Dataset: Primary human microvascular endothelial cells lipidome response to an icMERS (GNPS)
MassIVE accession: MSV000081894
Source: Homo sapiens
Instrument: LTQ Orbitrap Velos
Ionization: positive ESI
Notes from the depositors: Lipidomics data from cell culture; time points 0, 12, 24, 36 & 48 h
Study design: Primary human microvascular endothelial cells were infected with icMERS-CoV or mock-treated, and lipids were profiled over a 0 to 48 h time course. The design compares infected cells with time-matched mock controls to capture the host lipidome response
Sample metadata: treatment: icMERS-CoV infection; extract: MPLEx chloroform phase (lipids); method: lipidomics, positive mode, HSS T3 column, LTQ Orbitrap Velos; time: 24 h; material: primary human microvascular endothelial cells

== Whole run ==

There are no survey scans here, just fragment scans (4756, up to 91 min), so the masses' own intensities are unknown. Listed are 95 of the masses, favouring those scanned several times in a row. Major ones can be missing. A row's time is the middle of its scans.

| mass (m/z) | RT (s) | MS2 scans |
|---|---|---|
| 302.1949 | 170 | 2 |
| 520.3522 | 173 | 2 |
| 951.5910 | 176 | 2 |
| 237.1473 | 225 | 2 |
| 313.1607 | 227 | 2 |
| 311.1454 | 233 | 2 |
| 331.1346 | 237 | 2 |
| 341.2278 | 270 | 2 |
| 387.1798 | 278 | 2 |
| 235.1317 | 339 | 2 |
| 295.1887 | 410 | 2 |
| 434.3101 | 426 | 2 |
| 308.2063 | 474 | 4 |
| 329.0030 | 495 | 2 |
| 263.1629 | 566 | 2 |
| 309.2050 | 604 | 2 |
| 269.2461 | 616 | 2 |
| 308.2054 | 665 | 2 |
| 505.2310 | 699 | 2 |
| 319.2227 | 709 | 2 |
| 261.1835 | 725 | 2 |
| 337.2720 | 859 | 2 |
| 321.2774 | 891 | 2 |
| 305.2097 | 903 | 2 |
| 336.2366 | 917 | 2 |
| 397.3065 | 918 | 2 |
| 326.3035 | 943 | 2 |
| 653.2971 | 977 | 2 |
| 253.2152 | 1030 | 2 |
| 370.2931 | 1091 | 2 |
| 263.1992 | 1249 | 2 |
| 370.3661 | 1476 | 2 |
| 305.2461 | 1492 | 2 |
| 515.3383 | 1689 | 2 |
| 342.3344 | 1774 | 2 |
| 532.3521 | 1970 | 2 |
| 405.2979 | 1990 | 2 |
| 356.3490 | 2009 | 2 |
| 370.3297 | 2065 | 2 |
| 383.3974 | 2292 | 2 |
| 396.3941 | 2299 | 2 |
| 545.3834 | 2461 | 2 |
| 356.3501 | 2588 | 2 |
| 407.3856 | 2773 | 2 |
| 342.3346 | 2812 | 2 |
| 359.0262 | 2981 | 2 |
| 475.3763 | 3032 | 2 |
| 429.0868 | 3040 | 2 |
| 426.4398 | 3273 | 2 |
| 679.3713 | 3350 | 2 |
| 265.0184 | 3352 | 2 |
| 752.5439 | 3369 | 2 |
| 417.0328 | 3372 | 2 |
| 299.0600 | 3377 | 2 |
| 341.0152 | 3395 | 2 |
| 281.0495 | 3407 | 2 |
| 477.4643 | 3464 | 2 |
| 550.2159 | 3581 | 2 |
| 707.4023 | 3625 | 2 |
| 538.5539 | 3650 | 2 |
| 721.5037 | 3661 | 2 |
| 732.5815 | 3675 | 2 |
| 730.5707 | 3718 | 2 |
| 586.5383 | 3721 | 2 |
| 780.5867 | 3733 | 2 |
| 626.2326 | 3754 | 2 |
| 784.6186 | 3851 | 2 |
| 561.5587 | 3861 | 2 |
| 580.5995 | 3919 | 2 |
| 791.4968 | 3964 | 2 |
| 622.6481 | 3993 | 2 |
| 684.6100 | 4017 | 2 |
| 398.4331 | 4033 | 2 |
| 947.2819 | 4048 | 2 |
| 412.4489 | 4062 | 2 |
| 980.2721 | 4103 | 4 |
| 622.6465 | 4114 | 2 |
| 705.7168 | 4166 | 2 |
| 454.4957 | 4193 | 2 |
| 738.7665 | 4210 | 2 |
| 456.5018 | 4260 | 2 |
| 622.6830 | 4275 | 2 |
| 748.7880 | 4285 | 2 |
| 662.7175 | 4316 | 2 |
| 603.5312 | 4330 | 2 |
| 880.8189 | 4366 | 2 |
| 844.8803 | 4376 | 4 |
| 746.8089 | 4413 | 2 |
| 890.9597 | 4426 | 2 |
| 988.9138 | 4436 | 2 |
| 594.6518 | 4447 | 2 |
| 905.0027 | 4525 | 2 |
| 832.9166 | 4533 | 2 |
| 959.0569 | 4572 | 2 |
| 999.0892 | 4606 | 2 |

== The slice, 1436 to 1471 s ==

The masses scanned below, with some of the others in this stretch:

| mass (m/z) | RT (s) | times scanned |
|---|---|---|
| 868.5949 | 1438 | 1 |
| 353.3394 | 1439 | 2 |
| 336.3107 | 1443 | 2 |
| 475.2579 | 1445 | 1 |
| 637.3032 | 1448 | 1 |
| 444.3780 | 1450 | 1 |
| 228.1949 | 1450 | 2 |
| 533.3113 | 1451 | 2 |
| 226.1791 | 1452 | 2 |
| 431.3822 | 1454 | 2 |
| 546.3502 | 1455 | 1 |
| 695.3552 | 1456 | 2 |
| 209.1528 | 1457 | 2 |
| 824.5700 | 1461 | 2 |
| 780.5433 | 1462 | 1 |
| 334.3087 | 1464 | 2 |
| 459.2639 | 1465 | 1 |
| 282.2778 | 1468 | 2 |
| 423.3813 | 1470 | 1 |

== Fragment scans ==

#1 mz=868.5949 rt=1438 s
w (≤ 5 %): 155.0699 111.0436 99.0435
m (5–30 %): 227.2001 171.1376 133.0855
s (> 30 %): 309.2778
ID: Ion C44H86NO15+, likely [M+NH4]+ of C44H82O15; structure open. Estimated probability 0.74.
Peak formulas, by exact mass: m/z 309.2778 C20H37O2+; m/z 227.2001 C14H27O2+; m/z 171.1376 C10H19O2+; m/z 133.0855 C6H13O3+
Possible structures for C44H82O15 [M+NH4]+ (probability): CCCCCCCCC=CCCCCCCCC(=O)OCCOCCOCCOCCOCCOCCOCCOCCOCCOCCOC(=O)CCCCC(=O)O (in silico): 0.17; other: 0.83

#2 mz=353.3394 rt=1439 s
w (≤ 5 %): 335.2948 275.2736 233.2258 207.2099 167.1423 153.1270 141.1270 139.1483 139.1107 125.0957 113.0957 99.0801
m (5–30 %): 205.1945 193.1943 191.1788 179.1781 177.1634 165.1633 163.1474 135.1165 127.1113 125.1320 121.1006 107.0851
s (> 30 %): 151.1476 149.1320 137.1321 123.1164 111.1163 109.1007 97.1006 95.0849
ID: Ion C23H45O2+, likely [M+H]+ of C23H44O2; structure open. Estimated probability 0.93.
Peak formulas, by exact mass: m/z 193.1943 C14H25+ (loss of C9H20O2); m/z 191.1788 C14H23+; m/z 179.1781 C13H23+ (loss of C10H22O2); m/z 177.1634 C13H21+; m/z 165.1633 C12H21+ (loss of C11H24O2); m/z 163.1474 C12H19+; m/z 151.1476 C11H19+; m/z 149.1320 C11H17+; m/z 137.1321 C10H17+; m/z 135.1165 C10H15+; m/z 127.1113 C8H15O+; m/z 125.1320 C9H17+; m/z 123.1164 C9H15+; m/z 121.1006 C9H13+; m/z 111.1163 C8H15+; m/z 109.1007 C8H13+; m/z 107.0851 C8H11+; m/z 97.1006 C7H13+; m/z 95.0849 C7H11+

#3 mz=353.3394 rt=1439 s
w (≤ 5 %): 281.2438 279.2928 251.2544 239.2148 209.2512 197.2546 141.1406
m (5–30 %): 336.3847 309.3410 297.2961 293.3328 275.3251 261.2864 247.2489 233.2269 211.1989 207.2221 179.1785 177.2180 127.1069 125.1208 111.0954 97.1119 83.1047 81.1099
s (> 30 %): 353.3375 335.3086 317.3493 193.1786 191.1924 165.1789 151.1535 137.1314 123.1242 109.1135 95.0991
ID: Ion formula C23H45O2+; adduct and structure open. This scan alone may not settle the call. Much of the strong signal is not assigned to this ion.

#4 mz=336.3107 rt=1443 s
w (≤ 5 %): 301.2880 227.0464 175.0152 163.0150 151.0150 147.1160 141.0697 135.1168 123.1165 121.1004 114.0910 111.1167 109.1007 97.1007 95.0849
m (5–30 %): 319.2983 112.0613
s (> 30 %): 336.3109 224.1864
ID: Tentatively CC(C)(C)CC(C)(C)Nc1ncnc(NC(C)(C)CC(C)(C)C)n1 (C19H37N5, [M+H]+). Estimated probability 0.53. Likely class: Triazines.
Peak formulas, by exact mass: m/z 336.3109 C19H38N5+ precursor; m/z 224.1864 C11H22N5+ (loss of C8H16); m/z 109.1007 C8H13+; m/z 97.1007 C7H13+; m/z 95.0849 C7H11+
Possible structures for C19H37N5 [M+H]+ (probability): CC(C)(C)CC(C)(C)Nc1ncnc(NC(C)(C)CC(C)(C)C)n1: 0.53; 2-N,4-N-bis(2-ethylhexyl)-1,3,5-triazine-2,4-diamine, CCCCC(CC)CNc1ncnc(NCC(CC)CCCC)n1: 0.06; CCC(C)(C)C(C)(C)Nc1ncnc(NC(C)(C)C(C)(C)CC)n1: 0.04; other: 0.37

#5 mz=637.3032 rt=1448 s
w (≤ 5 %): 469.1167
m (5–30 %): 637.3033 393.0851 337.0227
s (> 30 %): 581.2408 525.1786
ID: Ion formula probably C33H51O8P2+. Another ion of the same compound would help confirm this. Estimated probability 0.72.
Peak formulas, by exact mass: m/z 637.3033 C33H51O8P2+ precursor; m/z 581.2408 C29H43O8P2+ (loss of C4H8); m/z 525.1786 C25H35O8P2+ (loss of C8H16); m/z 393.0851 C15H23O8P2+; m/z 337.0227 C11H15O8P2+

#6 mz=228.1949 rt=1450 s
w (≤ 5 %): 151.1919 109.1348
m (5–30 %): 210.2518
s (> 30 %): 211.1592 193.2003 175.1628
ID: Ion formula probably C13H26NO2+. Much of the strong signal is not assigned to this ion.

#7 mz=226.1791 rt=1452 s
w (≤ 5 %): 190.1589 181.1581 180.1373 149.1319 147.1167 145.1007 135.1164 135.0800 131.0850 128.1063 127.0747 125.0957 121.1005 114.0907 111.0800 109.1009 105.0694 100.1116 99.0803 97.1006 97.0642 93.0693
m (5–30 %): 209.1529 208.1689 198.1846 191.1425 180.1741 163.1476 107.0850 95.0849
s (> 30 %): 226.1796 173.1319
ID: Ion formula C13H24NO2+; adduct and structure open. Estimated probability 1.00.
Peak formulas, by exact mass: m/z 226.1796 C13H24NO2+ precursor; m/z 209.1529 C13H21O2+ (loss of NH3); m/z 208.1689 C13H22NO+ (loss of H2O); m/z 198.1846 C12H24NO+ (loss of CO); m/z 191.1425 C13H19O+ (loss of H2O + NH3); m/z 181.1581 C12H21O+ (loss of CH3NO); m/z 180.1741 C12H22N+ (loss of CH2O2); m/z 180.1373 C11H18NO+ (loss of C2H6O); m/z 173.1319 C13H17+ (loss of 2 H2O + NH3); m/z 163.1476 C12H19+ (loss of CH5NO2); m/z 149.1319 C11H17+ (loss of C2H7NO2); m/z 147.1167 C11H15+; m/z 135.1164 C10H15+ (loss of C3H9NO2); m/z 131.0850 C10H11+; m/z 125.0957 C8H13O+ (loss of C5H11NO); m/z 121.1005 C9H13+ (loss of C4H11NO2); m/z 111.0800 C7H11O+ (loss of C6H13NO); m/z 109.1009 C8H13+ (loss of C5H11NO2); m/z 107.0850 C8H11+ (loss of C5H13NO2); m/z 97.0642 C6H9O+ (loss of C7H15NO); m/z 95.0849 C7H11+ (loss of C6H13NO2); m/z 93.0693 C7H9+ (loss of C6H15NO2)

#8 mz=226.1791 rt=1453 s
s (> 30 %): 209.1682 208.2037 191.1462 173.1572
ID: Ion formula C13H24NO2+; adduct and structure open. Another ion of the same compound would help confirm this. Much of the strong signal is not assigned to this ion.

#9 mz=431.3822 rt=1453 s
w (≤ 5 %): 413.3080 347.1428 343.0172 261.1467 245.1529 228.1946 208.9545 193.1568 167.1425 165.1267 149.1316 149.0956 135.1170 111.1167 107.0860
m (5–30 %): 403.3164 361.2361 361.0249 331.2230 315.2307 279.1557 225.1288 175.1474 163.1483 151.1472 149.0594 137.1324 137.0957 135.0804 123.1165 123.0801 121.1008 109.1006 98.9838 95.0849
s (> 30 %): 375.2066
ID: Fragments with one fitting formula: 151.1472 C11H19+, 137.1324 C10H17+, 137.0957 C9H13O+, 135.0804 C9H11O+, 123.1165 C9H15+, 123.0801 C8H11O+, 121.1008 C9H13+, 109.1006 C8H13+, 95.0849 C7H11+.

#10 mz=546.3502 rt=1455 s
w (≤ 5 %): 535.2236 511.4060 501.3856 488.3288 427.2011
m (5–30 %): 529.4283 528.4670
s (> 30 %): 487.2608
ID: Ion formula probably C26H54NNaO7P+. This scan alone may not settle the call. Much of the strong signal is not assigned to this ion.

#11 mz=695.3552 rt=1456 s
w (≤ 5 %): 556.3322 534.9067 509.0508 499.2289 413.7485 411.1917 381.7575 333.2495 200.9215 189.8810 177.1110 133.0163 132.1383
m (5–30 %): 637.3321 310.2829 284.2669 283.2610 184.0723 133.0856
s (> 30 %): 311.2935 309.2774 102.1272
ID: Fragments with one fitting formula: 133.0856 C6H13O3+, 102.1272 C6H16N+.

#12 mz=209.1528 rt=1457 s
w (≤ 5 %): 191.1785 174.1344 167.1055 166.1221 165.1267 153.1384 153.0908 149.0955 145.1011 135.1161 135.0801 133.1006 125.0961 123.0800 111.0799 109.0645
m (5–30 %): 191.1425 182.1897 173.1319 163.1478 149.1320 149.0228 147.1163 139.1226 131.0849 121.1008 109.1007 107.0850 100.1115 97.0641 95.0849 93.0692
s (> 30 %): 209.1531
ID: Ion C13H21O2+, likely [M+H]+ of C13H20O2; structure open. Estimated probability 0.75.
Peak formulas, by exact mass: m/z 209.1531 C13H21O2+ precursor; m/z 191.1425 C13H19O+ (loss of H2O); m/z 173.1319 C13H17+ (loss of 2 H2O); m/z 167.1055 C10H15O2+ (loss of C3H6); m/z 165.1267 C11H17O+ (loss of C2H4O); m/z 163.1478 C12H19+ (loss of CH2O2); m/z 153.0908 C9H13O2+ (loss of C4H8); m/z 149.1320 C11H17+ (loss of C2H4O2); m/z 149.0955 C10H13O+ (loss of C3H8O); m/z 147.1163 C11H15+ (loss of C2H6O2); m/z 145.1011 C11H13+; m/z 135.1161 C10H15+ (loss of C3H6O2); m/z 135.0801 C9H11O+ (loss of C4H10O); m/z 133.1006 C10H13+ (loss of C3H8O2); m/z 131.0849 C10H11+; m/z 125.0961 C8H13O+ (loss of C5H8O); m/z 123.0800 C8H11O+ (loss of C5H10O); m/z 121.1008 C9H13+ (loss of C4H8O2); m/z 111.0799 C7H11O+ (loss of C6H10O); m/z 109.1007 C8H13+ (loss of C5H8O2); m/z 109.0645 C7H9O+ (loss of C6H12O); m/z 107.0850 C8H11+ (loss of C5H10O2); m/z 97.0641 C6H9O+ (loss of C7H12O); m/z 95.0849 C7H11+ (loss of C6H10O2); m/z 93.0692 C7H9+ (loss of C6H12O2)

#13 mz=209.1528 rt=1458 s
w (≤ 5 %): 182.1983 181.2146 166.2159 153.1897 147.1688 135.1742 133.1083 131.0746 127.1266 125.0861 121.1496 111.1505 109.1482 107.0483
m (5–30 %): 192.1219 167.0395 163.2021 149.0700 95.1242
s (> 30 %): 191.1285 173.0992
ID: Ion formula C13H21O2+; adduct and structure open. This scan alone may not settle the call. Much of the strong signal is not assigned to this ion.

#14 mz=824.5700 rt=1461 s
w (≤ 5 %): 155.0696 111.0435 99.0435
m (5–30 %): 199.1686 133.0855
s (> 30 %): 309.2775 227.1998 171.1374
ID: Ion formula probably C42H82NO14+. Estimated probability 0.70.
Peak formulas, by exact mass: m/z 309.2775 C20H37O2+; m/z 227.1998 C14H27O2+; m/z 199.1686 C12H23O2+; m/z 171.1374 C10H19O2+; m/z 133.0855 C6H13O3+; m/z 111.0435 C6H7O2+
Possible structures for C42H78O14 [M+NH4]+ (probability): CCCCCCCCC=CCCCCCCCC(=O)OCCOCCOCCOCCOCCOCCOCCOCCOCCOC(=O)CCCCC(=O)O (in silico): 0.16; other: 0.84

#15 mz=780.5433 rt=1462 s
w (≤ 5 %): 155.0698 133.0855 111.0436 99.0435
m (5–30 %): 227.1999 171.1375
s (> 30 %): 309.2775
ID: Ion C40H78NO13+, likely [M+NH4]+ of C40H74O13; structure open. Estimated probability 0.83.
Peak formulas, by exact mass: m/z 309.2775 C20H37O2+; m/z 227.1999 C14H27O2+; m/z 171.1375 C10H19O2+
Possible structures for C40H74O13 [M+NH4]+ (probability): CCCCCCCCC=CCCCCCCCC(=O)OCCOCCOCCOCCOCCOCCOCCOCCOC(=O)CCCCC(=O)O (in silico): 0.19; other: 0.81

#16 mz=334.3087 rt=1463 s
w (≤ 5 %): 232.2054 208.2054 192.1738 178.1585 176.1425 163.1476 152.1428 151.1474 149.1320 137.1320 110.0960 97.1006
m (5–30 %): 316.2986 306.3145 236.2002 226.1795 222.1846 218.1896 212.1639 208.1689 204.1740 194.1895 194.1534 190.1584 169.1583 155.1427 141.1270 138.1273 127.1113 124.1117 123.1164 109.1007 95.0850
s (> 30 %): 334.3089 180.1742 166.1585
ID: Ion formula C22H40NO+; adduct and structure open. Estimated probability 0.96.
Peak formulas, by exact mass: m/z 334.3089 C22H40NO+ precursor; m/z 316.2986 C22H38N+ (loss of H2O); m/z 306.3145 C21H40N+ (loss of CO); m/z 236.2002 C15H26NO+ (loss of C7H14); m/z 232.2054 C16H26N+ (loss of C6H14O); m/z 222.1846 C14H24NO+ (loss of C8H16); m/z 218.1896 C15H24N+ (loss of C7H16O); m/z 208.2054 C14H26N+ (loss of C8H14O); m/z 208.1689 C13H22NO+ (loss of C9H18); m/z 204.1740 C14H22N+ (loss of C8H18O); m/z 194.1895 C13H24N+ (loss of C9H16O); m/z 194.1534 C12H20NO+ (loss of C10H20); m/z 192.1738 C13H22N+ (loss of C9H18O); m/z 190.1584 C13H20N+ (loss of C9H20O); m/z 180.1742 C12H22N+ (loss of C10H18O); m/z 178.1585 C12H20N+ (loss of C10H20O); m/z 176.1425 C12H18N+ (loss of C10H22O); m/z 169.1583 C11H21O+ (loss of C11H19N); m/z 166.1585 C11H20N+ (loss of C11H20O); m/z 163.1476 C12H19+ (loss of C10H21NO); m/z 155.1427 C10H19O+ (loss of C12H21N); m/z 152.1428 C10H18N+ (loss of C12H22O); m/z 151.1474 C11H19+ (loss of C11H21NO); m/z 149.1320 C11H17+ (loss of C11H23NO); m/z 141.1270 C9H17O+ (loss of C13H23N); m/z 138.1273 C9H16N+ (loss of C13H24O); m/z 137.1320 C10H17+ (loss of C12H23NO); m/z 127.1113 C8H15O+; m/z 124.1117 C8H14N+; m/z 123.1164 C9H15+; m/z 110.0960 C7H12N+; m/z 109.1007 C8H13+; m/z 97.1006 C7H13+; m/z 95.0850 C7H11+

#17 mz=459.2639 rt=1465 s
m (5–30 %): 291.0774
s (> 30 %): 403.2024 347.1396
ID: Ion formula probably C27H40O4P+. Estimated probability 0.54.
Peak formulas, by exact mass: m/z 403.2024 C23H32O4P+ (loss of C4H8); m/z 347.1396 C19H24O4P+ (loss of C8H16); m/z 291.0774 C15H16O4P+ (loss of C12H24)

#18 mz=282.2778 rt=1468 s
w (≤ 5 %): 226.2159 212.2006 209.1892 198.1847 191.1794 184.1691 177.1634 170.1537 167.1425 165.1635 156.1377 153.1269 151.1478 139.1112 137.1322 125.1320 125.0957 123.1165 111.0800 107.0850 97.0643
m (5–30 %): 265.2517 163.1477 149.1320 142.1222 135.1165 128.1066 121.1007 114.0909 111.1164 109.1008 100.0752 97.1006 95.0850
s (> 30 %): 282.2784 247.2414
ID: A weak lead: FA 18:1 amide, C18H35NO, [M+H]+. Estimated probability 0.53.
Peak formulas, by exact mass: m/z 282.2784 C18H36NO+ precursor; m/z 265.2517 C18H33O+ (loss of NH3); m/z 247.2414 C18H31+ (loss of H2O + NH3); m/z 226.2159 C14H28NO+ (loss of C4H8); m/z 212.2006 C13H26NO+ (loss of C5H10); m/z 209.1892 C14H25O+ (loss of C4H11N); m/z 198.1847 C12H24NO+ (loss of C6H12); m/z 184.1691 C11H22NO+ (loss of C7H14); m/z 170.1537 C10H20NO+ (loss of C8H16); m/z 167.1425 C11H19O+ (loss of C7H17N); m/z 165.1635 C12H21+ (loss of C6H15NO); m/z 156.1377 C9H18NO+ (loss of C9H18); m/z 153.1269 C10H17O+ (loss of C8H19N); m/z 151.1478 C11H19+ (loss of C7H17NO); m/z 149.1320 C11H17+; m/z 142.1222 C8H16NO+ (loss of C10H20); m/z 139.1112 C9H15O+ (loss of C9H21N); m/z 137.1322 C10H17+ (loss of C8H19NO); m/z 135.1165 C10H15+; m/z 128.1066 C7H14NO+ (loss of C11H22); m/z 125.1320 C9H17+ (loss of C9H19NO); m/z 125.0957 C8H13O+ (loss of C10H23N); m/z 123.1165 C9H15+ (loss of C9H21NO); m/z 121.1007 C9H13+; m/z 114.0909 C6H12NO+ (loss of C12H24); m/z 111.1164 C8H15+ (loss of C10H21NO); m/z 111.0800 C7H11O+ (loss of C11H25N); m/z 109.1008 C8H13+ (loss of C10H23NO); m/z 107.0850 C8H11+; m/z 100.0752 C5H10NO+ (loss of C13H26); m/z 97.1006 C7H13+ (loss of C11H23NO); m/z 97.0643 C6H9O+ (loss of C12H27N); m/z 95.0850 C7H11+ (loss of C11H25NO)

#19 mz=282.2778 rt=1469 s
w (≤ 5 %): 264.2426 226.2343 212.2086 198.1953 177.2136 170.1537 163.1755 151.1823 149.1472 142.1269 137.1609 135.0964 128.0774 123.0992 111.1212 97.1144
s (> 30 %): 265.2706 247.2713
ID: Ion formula probably C18H36NO+. This scan alone may not settle the call. Much of the strong signal is not assigned to this ion.

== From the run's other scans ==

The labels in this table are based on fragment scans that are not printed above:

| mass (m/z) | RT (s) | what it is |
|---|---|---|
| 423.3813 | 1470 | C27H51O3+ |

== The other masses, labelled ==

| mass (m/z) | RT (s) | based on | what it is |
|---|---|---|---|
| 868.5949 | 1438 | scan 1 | probably C44H82O15 [M+NH4]+ |
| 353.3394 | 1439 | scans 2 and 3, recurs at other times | probably C23H44O2 [M+H]+ (perhaps background, or a peak's tail) |
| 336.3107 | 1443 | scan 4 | tentatively CC(C)(C)CC(C)(C)Nc1ncnc(NC(C)(C)CC(C)(C)C)n1, C19H37N5 [M+H]+, usually a lab contaminant |
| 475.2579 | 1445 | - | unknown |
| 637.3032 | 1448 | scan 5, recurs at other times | tentatively C33H51O8P2+ (perhaps background, or a peak's tail) |
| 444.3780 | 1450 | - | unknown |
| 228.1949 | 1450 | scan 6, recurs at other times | tentatively C13H26NO2+ (the spectrum may be mixed) (perhaps background, or a peak's tail) |
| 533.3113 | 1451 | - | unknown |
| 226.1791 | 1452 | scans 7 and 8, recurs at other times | C13H24NO2+ (perhaps background, or a peak's tail) |
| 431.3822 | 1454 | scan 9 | unknown |
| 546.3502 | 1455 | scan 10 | tentatively C26H54NNaO7P+ (the spectrum may be mixed) |
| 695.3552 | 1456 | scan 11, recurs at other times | unknown (perhaps background, or a peak's tail) |
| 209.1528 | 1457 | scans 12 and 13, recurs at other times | probably C13H20O2 [M+H]+ (perhaps background, or a peak's tail) |
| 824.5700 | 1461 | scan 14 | tentatively C42H82NO14+ |
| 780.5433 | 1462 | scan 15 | probably C40H74O13 [M+NH4]+ |
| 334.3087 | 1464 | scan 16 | C22H40NO+ |
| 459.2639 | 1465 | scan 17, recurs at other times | tentatively C27H40O4P+ (perhaps background, or a peak's tail) |
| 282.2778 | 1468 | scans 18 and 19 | tentatively FA 18:1 amide, C18H35NO [M+H]+, usually a lab contaminant |